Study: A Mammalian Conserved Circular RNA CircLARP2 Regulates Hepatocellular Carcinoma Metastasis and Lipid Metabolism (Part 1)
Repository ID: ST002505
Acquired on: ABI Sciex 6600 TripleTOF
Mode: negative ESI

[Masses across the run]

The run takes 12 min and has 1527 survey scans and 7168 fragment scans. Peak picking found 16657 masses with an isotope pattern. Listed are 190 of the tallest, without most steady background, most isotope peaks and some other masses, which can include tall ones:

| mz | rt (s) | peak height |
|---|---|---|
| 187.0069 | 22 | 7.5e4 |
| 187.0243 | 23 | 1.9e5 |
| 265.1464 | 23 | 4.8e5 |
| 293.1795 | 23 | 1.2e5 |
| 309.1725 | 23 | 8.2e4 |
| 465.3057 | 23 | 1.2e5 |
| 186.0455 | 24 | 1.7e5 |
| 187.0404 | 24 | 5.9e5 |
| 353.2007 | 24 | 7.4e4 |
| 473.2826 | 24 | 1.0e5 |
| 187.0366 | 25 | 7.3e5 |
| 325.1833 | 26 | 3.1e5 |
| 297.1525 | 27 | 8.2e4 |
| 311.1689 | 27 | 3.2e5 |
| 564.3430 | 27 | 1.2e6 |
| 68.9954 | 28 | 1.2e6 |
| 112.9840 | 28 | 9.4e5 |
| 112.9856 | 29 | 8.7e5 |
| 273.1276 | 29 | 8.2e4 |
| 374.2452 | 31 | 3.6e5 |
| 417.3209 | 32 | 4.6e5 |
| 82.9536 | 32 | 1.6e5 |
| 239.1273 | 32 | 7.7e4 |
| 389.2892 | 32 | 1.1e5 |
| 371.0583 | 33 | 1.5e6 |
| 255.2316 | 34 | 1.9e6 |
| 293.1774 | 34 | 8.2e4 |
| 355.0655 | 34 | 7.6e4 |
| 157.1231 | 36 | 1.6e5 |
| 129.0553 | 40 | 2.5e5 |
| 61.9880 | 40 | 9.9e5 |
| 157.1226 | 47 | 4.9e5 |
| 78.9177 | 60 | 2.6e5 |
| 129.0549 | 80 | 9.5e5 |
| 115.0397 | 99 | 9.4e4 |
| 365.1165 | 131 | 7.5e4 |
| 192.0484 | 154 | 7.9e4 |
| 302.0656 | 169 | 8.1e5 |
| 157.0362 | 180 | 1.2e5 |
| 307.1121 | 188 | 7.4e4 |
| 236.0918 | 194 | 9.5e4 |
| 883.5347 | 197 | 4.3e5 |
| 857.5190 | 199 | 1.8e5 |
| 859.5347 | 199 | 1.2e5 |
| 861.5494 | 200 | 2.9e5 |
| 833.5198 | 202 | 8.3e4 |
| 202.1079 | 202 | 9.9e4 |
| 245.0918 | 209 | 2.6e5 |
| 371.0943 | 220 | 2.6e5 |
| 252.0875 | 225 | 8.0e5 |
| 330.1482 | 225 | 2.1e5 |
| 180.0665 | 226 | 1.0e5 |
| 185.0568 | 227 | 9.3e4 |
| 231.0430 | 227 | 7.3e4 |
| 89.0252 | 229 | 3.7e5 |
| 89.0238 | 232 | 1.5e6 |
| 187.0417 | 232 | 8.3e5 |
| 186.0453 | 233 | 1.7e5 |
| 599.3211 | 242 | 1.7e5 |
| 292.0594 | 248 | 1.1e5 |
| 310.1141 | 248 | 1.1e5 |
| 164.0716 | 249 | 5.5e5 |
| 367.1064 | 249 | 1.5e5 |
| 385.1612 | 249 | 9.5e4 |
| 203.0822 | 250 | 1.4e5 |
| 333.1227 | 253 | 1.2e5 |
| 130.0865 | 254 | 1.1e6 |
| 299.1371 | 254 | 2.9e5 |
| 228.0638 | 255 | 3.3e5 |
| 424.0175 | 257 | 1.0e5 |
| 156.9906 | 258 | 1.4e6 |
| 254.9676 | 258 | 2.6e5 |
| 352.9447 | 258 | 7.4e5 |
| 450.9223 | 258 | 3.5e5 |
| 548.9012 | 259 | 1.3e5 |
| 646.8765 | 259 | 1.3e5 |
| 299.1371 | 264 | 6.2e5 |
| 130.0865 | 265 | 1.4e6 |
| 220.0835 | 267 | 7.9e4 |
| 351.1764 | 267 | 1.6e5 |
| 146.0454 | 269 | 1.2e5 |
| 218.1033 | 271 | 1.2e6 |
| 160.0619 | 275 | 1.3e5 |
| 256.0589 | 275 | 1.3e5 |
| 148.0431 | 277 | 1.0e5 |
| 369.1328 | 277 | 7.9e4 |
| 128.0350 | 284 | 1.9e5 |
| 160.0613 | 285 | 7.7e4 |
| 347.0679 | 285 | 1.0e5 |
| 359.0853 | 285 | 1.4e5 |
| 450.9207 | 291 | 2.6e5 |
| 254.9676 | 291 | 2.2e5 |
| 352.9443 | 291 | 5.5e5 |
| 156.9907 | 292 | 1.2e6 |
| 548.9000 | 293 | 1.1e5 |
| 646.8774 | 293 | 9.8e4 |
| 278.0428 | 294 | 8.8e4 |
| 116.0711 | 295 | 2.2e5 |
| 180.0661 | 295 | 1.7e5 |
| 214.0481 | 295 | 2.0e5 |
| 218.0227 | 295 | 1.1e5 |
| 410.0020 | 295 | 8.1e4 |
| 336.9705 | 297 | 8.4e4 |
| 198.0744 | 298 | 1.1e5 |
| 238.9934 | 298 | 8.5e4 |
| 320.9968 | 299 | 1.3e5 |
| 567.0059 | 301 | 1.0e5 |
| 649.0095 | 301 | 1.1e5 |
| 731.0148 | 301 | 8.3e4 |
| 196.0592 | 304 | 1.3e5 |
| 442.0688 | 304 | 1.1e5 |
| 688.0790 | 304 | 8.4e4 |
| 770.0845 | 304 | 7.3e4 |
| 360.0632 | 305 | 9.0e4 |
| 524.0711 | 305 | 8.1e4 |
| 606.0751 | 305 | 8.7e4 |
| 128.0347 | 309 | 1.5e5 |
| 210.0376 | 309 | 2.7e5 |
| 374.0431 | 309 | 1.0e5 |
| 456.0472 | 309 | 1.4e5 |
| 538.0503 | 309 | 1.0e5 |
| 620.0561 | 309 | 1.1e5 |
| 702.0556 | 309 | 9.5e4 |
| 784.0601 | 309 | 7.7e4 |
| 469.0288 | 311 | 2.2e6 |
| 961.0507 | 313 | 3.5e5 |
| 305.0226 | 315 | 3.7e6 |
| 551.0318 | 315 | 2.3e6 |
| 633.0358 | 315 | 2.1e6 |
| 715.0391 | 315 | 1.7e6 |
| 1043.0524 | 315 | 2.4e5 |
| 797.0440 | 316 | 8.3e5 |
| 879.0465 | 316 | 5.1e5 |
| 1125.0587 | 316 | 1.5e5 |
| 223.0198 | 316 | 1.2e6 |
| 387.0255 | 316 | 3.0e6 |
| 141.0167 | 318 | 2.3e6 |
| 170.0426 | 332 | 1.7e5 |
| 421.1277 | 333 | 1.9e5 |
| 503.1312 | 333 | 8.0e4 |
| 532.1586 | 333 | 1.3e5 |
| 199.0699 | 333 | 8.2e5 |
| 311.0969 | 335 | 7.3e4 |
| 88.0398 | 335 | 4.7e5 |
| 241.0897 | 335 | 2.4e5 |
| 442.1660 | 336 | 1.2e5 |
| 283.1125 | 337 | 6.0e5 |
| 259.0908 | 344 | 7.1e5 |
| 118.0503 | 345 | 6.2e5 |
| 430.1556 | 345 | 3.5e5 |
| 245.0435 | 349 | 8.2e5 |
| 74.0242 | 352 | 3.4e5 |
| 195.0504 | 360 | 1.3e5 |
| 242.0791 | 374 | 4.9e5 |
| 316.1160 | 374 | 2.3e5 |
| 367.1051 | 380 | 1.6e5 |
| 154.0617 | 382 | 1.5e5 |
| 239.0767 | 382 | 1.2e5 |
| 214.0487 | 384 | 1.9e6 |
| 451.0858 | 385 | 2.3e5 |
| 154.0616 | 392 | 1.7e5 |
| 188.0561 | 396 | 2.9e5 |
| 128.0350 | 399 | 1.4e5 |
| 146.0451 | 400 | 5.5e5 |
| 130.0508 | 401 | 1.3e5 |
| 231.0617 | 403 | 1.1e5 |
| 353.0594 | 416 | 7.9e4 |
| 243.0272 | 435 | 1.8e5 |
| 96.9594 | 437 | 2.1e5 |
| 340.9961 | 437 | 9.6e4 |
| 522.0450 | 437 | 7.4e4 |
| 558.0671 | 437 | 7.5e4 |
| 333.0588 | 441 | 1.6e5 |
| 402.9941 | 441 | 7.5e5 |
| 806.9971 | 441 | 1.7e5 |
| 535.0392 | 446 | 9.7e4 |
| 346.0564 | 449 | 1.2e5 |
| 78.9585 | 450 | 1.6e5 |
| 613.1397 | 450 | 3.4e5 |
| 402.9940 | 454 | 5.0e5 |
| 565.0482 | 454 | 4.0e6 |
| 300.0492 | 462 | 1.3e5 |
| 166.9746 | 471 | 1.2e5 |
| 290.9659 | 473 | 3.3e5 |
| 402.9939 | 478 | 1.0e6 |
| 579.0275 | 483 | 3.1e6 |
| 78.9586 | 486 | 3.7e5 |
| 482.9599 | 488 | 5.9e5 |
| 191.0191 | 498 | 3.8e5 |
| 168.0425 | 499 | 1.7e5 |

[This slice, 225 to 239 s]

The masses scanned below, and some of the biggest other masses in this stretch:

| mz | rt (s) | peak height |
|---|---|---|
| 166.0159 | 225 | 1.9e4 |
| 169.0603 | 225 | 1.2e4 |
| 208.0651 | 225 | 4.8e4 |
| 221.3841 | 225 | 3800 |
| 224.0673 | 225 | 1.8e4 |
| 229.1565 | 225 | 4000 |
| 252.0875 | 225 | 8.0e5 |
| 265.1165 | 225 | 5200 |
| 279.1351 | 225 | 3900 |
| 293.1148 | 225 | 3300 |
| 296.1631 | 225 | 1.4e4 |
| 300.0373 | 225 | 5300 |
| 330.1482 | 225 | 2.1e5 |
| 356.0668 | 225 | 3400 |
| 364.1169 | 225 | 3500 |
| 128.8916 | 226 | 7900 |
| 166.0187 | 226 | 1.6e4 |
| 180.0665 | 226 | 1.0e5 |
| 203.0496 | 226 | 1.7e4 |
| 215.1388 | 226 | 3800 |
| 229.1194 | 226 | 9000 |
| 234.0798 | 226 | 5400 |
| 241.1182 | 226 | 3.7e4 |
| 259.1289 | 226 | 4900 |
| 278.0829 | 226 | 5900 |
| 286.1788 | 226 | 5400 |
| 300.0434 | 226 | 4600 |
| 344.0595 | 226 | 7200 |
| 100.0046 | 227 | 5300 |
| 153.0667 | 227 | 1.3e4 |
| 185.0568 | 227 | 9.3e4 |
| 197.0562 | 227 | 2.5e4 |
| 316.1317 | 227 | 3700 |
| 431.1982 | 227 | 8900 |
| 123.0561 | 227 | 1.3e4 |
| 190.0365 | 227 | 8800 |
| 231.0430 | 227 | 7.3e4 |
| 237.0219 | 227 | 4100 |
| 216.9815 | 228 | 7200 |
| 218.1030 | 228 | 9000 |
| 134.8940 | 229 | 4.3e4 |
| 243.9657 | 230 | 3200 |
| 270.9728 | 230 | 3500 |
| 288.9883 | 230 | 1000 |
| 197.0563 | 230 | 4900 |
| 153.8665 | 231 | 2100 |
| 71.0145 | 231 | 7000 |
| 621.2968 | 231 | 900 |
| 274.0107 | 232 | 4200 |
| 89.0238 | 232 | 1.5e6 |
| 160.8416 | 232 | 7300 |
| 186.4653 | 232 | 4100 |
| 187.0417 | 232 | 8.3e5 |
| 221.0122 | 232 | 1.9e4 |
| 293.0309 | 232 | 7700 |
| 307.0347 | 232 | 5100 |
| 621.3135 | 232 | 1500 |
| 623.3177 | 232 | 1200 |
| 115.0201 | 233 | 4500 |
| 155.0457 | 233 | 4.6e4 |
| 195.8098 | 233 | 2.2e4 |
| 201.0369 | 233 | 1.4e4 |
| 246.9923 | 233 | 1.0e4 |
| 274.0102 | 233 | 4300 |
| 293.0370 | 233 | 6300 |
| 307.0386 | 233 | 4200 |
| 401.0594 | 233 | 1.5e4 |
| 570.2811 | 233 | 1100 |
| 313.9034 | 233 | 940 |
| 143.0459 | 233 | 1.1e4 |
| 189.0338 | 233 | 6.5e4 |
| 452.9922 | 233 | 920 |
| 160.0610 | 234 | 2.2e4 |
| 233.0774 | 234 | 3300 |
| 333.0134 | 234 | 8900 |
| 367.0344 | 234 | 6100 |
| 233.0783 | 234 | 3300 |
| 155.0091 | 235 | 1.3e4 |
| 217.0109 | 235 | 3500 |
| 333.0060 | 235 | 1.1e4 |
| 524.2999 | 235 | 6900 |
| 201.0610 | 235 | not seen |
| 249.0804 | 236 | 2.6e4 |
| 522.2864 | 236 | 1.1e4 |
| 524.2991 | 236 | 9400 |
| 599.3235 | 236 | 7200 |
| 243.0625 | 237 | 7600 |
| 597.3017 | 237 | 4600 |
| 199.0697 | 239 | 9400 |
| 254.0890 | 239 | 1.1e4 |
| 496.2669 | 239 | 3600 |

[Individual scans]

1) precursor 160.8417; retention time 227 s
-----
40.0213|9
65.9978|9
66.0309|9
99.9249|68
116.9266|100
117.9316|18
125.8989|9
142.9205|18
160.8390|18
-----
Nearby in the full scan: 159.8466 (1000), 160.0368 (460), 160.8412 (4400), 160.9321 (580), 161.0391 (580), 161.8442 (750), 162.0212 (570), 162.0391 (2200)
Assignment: Likely inorganic or metal-containing ion. This scan alone may not settle the call. Estimated probability 0.78.

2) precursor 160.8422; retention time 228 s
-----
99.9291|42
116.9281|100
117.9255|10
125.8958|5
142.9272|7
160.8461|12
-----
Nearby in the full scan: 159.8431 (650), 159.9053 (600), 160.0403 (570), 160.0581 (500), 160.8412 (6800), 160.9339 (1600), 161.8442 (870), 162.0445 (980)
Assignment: Likely inorganic or metal-containing ion. This scan alone may not settle the call. Estimated probability 0.78.

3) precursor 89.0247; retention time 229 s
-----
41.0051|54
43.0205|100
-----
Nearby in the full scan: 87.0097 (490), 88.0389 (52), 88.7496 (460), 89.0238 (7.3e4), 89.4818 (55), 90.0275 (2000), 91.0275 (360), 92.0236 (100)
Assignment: Composition C3H5O3-; not identified further. This scan alone may not settle the call.

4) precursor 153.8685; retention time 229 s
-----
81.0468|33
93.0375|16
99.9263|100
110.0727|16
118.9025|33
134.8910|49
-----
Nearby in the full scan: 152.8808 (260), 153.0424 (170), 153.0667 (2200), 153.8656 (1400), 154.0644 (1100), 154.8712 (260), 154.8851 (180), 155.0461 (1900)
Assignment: Likely inorganic or metal-containing ion. Estimated probability 0.65. The spectrum may be mixed.

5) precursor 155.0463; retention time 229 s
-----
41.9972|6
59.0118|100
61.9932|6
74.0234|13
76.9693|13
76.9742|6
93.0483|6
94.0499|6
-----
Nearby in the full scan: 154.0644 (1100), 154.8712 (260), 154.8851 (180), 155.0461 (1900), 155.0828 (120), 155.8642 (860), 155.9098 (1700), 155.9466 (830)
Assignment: Tentative composition C6H7N2O3-. This scan alone may not settle the call. Much of the strong signal is not assigned to this ion.

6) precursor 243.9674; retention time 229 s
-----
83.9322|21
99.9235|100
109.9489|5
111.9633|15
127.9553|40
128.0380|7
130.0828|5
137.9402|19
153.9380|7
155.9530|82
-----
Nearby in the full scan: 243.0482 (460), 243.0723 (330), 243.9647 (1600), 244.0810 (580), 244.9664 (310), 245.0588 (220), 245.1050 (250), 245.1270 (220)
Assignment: Likely inorganic or metal-containing ion. Estimated probability 0.80.

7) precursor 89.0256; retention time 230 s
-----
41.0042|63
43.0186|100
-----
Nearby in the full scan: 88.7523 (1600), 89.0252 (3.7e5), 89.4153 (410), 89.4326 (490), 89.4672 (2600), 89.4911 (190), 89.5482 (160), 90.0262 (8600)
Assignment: Composition C3H5O3-; not identified further. Estimated probability 0.92.
Peak formulas, by exact mass:
m/z 41.0042 C2HO- loss of CH4O2
m/z 43.0186 C2H3O- loss of CH2O2

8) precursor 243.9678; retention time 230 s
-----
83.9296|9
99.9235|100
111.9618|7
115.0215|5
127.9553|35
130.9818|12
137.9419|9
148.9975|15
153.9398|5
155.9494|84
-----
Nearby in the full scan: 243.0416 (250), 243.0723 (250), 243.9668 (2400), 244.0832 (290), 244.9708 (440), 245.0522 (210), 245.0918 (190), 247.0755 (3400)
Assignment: Likely inorganic or metal-containing ion. Estimated probability 0.80.

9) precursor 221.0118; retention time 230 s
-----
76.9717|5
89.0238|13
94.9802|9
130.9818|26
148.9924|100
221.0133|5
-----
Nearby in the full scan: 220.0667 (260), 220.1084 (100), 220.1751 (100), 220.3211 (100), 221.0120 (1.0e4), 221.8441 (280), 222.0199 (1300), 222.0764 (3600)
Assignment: Likely metal adduct ion. Estimated probability 0.58.

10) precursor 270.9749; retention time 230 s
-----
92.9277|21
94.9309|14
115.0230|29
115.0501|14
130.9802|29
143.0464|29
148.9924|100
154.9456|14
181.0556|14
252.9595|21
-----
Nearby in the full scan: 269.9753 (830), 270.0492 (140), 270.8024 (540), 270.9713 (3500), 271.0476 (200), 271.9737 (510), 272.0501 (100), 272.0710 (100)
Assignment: Tentative formulas, best first: C10H7O5S2- 0.21. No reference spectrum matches.

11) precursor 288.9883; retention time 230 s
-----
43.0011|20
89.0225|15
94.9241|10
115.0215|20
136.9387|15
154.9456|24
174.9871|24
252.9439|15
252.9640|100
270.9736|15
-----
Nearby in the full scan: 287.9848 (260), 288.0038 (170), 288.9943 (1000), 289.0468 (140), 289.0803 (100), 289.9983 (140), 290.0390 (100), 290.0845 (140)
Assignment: Likely inorganic or metal-containing ion. Estimated probability 0.80.

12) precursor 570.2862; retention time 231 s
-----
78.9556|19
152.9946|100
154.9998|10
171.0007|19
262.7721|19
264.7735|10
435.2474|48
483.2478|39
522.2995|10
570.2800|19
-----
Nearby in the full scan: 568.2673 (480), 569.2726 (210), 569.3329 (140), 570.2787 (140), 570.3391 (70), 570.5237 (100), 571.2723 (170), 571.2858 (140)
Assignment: Likely the lipid LPS 22:5 (C28H46NO9P, [M-H]-).

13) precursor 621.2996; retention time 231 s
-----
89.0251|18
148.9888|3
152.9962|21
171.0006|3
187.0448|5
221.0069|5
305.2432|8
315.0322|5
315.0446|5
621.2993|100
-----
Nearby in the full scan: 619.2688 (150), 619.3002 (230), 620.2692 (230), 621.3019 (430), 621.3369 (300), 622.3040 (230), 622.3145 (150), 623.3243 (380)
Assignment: C29H50O12P-; most likely C29H51O12P as [M-H]-. No structure assigned. This scan alone may not settle the call. Estimated probability 0.71.
Peak formulas, by exact mass:
m/z 89.0251 C3H5O3-
m/z 152.9962 C3H6O5P-
m/z 187.0448 C4H11O8-
m/z 221.0069 C3H10O9P-
m/z 621.2993 precursor

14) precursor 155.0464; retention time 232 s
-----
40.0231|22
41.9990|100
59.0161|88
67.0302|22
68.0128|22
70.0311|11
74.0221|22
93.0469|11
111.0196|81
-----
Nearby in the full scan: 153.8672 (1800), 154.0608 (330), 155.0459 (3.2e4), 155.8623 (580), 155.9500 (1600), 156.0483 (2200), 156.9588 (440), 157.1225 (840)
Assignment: Tentative composition C6H7N2O3-. Estimated probability 0.87.
Peak formulas, by exact mass:
m/z 41.9990 CNO-
m/z 67.0302 C3H3N2- loss of C3H4O3
m/z 68.0128 C3H2NO- loss of C3H5NO2
m/z 70.0311 C3H4NO- loss of C3H3NO2
m/z 93.0469 C5H5N2- loss of CH2O3
m/z 111.0196 C4H3N2O2- loss of C2H4O

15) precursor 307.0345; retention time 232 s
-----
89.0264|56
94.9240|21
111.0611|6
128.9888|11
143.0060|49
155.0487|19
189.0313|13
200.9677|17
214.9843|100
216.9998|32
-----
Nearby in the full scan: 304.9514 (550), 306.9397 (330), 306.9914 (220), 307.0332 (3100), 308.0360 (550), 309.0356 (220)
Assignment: Tentative formulas, best first: C9H12N2O8P- 0.52. If right, neutral C9H13N2O8P, [M-H]-. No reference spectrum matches.

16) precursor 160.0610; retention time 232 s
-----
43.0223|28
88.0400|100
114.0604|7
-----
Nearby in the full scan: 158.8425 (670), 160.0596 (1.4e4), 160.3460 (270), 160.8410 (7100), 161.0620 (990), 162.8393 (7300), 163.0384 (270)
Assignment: Tentative composition C6H10NO4-. Estimated probability 0.82.
Peak formulas, by exact mass:
m/z 88.0400 C3H6NO2- loss of C3H4O2

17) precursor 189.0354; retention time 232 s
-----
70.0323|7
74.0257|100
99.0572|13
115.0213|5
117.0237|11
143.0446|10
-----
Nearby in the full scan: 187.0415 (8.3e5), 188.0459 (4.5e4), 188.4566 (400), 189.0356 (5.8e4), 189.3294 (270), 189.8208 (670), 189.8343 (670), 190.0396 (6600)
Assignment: Small ions: 99.0572 C4H7N2O-, 74.0257 C2H4NO2-. Tentative formulas, best first: C6H9N2O3S- 0.27. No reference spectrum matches.

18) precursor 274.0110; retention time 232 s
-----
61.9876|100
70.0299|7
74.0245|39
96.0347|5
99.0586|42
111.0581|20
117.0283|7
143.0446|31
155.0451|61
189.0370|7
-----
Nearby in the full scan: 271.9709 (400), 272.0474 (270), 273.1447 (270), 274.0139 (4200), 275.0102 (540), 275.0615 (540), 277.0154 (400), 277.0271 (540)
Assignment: Small ions: 74.0245 C2H4NO2-, 70.0299 C3H4NO-. No confident formula. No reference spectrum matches.

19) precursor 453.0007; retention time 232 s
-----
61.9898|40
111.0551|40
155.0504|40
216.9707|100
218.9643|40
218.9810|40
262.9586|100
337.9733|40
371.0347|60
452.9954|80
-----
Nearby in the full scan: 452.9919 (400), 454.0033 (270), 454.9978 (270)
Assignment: Tentative composition C18H14ClN2O6S2-. This scan alone may not settle the call. Estimated probability 0.83.
Peak formulas, by exact mass:
m/z 111.0551 C5H7N2O-
m/z 218.9643 C6H4ClN2O3S-
m/z 337.9733 C14H9ClNO3S2-
m/z 371.0347 C17H11N2O6S- loss of CH3ClS
m/z 452.9954 precursor

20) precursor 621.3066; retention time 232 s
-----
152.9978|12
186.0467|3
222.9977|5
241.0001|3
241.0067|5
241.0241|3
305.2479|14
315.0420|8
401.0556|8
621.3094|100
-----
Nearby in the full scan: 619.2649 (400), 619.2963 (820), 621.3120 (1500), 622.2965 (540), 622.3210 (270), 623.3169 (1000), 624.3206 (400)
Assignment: Likely the lipid LPI 20:3 (C29H51O12P, [M-H]-).

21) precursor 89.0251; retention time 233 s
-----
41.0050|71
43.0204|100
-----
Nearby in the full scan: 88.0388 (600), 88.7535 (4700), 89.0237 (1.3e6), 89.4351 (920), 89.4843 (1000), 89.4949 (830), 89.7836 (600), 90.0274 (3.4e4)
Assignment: Composition C3H5O3-; not identified further. This scan alone may not settle the call.

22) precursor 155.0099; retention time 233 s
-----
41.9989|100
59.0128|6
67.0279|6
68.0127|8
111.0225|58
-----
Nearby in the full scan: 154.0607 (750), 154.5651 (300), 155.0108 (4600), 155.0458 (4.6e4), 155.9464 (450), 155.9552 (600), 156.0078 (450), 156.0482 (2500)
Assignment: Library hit: Orotic acid; C5H4N2O4; [M-H]-; O=C(O)c1cc(O)nc(O)n1. Stereochemistry is not determined.
Peak formulas, by exact mass:
m/z 41.9989 CNO-
m/z 68.0127 C3H2NO- loss of C2HNO3

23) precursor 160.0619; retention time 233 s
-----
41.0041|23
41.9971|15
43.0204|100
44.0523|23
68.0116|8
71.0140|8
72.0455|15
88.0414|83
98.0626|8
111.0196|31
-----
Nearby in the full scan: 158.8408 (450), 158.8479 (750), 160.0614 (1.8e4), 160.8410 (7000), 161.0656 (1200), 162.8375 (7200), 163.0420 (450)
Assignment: Composition C6H10NO4-; not identified further.

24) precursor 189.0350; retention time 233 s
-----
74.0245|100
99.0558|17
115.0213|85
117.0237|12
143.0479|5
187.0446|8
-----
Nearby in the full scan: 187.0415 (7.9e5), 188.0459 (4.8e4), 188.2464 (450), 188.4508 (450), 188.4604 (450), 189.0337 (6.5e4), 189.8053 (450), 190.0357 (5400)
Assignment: Tentative formulas, best first: C6H9N2O3S- 0.81. If right, neutral C6H10N2O3S, [M-H]-. If C6H9N2O3S-: assigned product ions: 115.0213 C5H7OS-, 99.0558 C4H7N2O-, 74.0245 C2H4NO2-. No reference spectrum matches.

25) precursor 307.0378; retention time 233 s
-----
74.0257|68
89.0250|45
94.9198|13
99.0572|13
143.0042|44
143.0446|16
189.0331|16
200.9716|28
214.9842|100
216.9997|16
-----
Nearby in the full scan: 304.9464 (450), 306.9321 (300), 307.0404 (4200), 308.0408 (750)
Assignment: Small ions: 99.0572 C4H7N2O-, 74.0257 C2H4NO2-. No confident formula. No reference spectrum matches.

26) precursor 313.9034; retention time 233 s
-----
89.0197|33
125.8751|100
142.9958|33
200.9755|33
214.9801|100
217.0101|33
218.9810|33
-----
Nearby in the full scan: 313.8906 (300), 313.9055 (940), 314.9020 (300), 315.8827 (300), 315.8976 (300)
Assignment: Likely inorganic or metal-containing ion. Estimated probability 0.65.

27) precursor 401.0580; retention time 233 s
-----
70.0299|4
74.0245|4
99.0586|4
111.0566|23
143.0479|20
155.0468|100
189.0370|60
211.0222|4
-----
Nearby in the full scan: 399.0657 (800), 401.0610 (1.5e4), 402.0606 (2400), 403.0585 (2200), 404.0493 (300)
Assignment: Composition C12H18N4NaO6S2-; not identified further. This ion alone may not settle the call. Estimated probability 0.92.
Peak formulas, by exact mass:
m/z 70.0299 C3H4NO-
m/z 74.0245 C2H4NO2-
m/z 111.0566 C5H7N2O-
m/z 143.0479 C8H8NaO-

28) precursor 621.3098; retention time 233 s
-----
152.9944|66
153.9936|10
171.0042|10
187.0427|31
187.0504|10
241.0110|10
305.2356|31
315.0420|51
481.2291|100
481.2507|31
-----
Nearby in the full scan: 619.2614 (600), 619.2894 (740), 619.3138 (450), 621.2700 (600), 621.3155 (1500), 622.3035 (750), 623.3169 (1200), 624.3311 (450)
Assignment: Composition C29H50O12P-; not identified further. This scan alone may not settle the call.

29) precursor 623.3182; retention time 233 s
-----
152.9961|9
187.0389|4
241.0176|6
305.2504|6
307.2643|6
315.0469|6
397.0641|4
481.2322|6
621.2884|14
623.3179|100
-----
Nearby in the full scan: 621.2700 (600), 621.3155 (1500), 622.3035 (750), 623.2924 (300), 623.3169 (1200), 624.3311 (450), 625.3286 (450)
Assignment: Tentative composition C29H52O12P-.

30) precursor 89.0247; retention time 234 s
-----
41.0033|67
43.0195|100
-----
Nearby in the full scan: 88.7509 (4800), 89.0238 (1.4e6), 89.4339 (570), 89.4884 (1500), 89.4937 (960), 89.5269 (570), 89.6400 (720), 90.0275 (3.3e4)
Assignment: Composition C3H5O3-; not identified further. Estimated probability 1.00.
Peak formulas, by exact mass:
m/z 41.0033 C2HO- loss of CH4O2
m/z 43.0195 C2H3O- loss of CH2O2

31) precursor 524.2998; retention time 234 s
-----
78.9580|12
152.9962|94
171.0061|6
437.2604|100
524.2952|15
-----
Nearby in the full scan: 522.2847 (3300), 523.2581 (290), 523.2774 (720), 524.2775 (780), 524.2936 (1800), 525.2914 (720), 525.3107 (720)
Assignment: [M-H]- of LPS 18:0, C24H48NO9P; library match, given at the level the spectrum supports. The spectrum gives chain length, not branching or attachment site.
Peak formulas, by exact mass:
m/z 78.9580 O3P-
m/z 152.9962 C3H6O5P-
m/z 171.0061 C3H8O6P-
m/z 524.2952 precursor

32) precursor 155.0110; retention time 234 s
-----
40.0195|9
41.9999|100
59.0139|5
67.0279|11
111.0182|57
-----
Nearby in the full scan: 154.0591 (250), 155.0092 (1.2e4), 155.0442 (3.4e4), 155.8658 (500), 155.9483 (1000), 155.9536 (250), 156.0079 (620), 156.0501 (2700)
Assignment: Putatively Orotic acid (C5H4N2O4, [M-H]-): O=C(O)c1cc(O)nc(O)n1 A positional isomer or stereoisomer could give the same spectrum.
Peak formulas, by exact mass:
m/z 40.0195 C2H2N-
m/z 41.9999 CNO-

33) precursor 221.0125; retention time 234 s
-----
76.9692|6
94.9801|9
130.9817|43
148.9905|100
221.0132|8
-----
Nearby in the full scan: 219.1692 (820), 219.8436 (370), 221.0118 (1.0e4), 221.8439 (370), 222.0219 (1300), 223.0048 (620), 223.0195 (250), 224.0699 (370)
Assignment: Likely metal adduct ion. Estimated probability 0.58.

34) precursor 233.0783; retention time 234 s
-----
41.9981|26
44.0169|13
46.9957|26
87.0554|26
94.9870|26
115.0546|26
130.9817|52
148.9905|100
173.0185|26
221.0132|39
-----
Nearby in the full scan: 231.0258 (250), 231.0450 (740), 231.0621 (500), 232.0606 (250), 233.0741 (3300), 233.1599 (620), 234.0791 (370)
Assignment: Small ions: 87.0554 C3H7N2O-. No confident formula. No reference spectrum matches.

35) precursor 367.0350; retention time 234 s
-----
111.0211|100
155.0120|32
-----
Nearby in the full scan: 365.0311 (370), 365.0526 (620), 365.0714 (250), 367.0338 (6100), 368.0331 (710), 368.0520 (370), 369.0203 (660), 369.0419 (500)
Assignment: Tentative formulas, best first: C15H12ClN2O7- 0.23. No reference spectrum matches.

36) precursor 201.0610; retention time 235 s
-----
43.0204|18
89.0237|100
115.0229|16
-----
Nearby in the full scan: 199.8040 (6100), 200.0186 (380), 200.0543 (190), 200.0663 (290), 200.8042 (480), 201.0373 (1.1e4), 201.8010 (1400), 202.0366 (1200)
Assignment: Tentative formulas, best first: C5H13O8- 0.50; C9H13O3S- 0.11. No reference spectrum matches.

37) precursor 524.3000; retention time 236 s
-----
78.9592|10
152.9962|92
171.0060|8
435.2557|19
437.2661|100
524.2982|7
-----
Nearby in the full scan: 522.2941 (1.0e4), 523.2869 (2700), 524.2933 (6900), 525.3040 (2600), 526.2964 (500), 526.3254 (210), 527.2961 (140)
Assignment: Likely the lipid LPS 18:0 (C24H48NO9P, [M-H]-). Estimated probability 0.84.
Peak formulas, by exact mass:
m/z 78.9592 O3P-
m/z 152.9962 C3H6O5P-
m/z 171.0060 C3H8O6P-
m/z 437.2661 C21H42O7P- loss of C3H5NO2

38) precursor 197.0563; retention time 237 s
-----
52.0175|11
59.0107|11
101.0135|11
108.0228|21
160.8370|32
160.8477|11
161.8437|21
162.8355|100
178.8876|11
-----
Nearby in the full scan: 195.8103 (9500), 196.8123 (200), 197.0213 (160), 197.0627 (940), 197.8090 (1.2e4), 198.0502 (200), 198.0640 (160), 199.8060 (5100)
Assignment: Tentative composition C8H9N2O4-. This scan alone may not settle the call. Much of the strong signal is not assigned to this ion.

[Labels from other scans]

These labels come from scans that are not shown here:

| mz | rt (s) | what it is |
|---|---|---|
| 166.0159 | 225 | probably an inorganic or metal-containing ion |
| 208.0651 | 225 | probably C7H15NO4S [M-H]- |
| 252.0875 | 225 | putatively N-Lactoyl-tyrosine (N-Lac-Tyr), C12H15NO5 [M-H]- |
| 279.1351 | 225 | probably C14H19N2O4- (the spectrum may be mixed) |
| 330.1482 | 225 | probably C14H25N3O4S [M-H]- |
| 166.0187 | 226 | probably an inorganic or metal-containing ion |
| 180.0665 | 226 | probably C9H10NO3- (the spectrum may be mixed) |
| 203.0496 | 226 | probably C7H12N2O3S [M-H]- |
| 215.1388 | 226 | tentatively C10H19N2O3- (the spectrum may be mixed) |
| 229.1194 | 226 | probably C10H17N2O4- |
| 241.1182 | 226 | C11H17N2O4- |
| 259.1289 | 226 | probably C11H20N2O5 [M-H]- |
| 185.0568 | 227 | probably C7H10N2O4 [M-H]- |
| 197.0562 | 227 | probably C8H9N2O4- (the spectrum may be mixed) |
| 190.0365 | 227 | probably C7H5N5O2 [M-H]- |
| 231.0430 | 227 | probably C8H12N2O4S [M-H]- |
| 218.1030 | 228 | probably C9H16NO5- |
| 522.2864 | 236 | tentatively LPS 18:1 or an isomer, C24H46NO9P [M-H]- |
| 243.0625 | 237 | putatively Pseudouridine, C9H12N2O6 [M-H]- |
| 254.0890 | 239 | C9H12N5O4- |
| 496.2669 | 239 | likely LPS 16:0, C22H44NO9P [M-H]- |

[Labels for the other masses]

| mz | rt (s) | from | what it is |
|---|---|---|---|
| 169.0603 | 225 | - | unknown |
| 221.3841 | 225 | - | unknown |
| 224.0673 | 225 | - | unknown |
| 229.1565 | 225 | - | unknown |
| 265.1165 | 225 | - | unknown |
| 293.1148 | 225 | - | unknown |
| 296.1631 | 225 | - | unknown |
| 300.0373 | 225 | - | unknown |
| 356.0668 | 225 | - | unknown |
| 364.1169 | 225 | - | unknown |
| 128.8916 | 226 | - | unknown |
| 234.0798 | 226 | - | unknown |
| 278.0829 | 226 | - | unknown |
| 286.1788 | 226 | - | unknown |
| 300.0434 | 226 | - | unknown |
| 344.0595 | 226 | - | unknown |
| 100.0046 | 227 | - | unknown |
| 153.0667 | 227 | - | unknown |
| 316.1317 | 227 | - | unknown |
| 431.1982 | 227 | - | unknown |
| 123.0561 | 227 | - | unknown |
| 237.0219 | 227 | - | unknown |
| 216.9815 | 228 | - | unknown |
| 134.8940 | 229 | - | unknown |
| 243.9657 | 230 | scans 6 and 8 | probably an inorganic or metal-containing ion |
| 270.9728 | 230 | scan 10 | unknown |
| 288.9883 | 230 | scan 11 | probably an inorganic or metal-containing ion |
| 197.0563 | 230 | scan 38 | tentatively C8H9N2O4- (the spectrum may be mixed) |
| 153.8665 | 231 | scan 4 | probably an inorganic or metal-containing ion |
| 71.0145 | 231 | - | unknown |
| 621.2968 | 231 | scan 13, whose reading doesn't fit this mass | unknown |
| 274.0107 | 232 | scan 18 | unknown |
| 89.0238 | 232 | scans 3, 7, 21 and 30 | probably C3H5O3- |
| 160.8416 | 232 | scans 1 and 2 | probably an inorganic or metal-containing ion |
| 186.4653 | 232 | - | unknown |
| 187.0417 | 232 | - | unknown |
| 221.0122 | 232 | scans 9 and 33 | probably a metal adduct ion |
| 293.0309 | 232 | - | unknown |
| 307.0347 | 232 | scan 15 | unknown |
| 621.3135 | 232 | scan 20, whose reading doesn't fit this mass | unknown |
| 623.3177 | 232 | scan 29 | tentatively C29H52O12P- |
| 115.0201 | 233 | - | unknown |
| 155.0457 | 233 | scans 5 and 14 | tentatively C6H7N2O3- (the spectrum may be mixed) |
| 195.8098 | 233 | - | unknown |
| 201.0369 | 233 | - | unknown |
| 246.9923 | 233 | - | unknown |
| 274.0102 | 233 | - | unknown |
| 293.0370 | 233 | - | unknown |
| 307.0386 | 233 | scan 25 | unknown |
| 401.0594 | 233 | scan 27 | probably C12H18N4NaO6S2- |
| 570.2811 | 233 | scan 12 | likely LPS 22:5, C28H46NO9P [M-H]- |
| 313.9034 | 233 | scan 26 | probably an inorganic or metal-containing ion |
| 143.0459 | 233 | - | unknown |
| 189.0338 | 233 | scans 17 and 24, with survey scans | probably an isotope peak of 187.0417 |
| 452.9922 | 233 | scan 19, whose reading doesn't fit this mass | unknown |
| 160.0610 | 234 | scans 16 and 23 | tentatively C6H10NO4- |
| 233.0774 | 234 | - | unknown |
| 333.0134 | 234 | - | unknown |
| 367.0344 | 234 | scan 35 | unknown |
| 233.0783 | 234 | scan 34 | unknown |
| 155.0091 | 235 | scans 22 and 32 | putatively Orotic acid, C5H4N2O4 [M-H]- |
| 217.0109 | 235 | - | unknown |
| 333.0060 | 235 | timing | probably [2M+Na-2H]- of the molecule that gives 155.0091 (putatively Orotic acid) |
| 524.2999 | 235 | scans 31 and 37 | putatively LPS 18:0, C24H48NO9P [M-H]- |
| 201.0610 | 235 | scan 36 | unknown |
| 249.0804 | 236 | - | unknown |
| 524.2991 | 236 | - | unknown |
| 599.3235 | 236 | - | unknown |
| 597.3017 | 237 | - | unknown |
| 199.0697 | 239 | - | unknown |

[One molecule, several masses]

- At 235 s, 2 masses probably come from one molecule, putatively Orotic acid (C5H4N2O4): 155.0091 [M-H]- and 333.0060 [2M+Na-2H]-.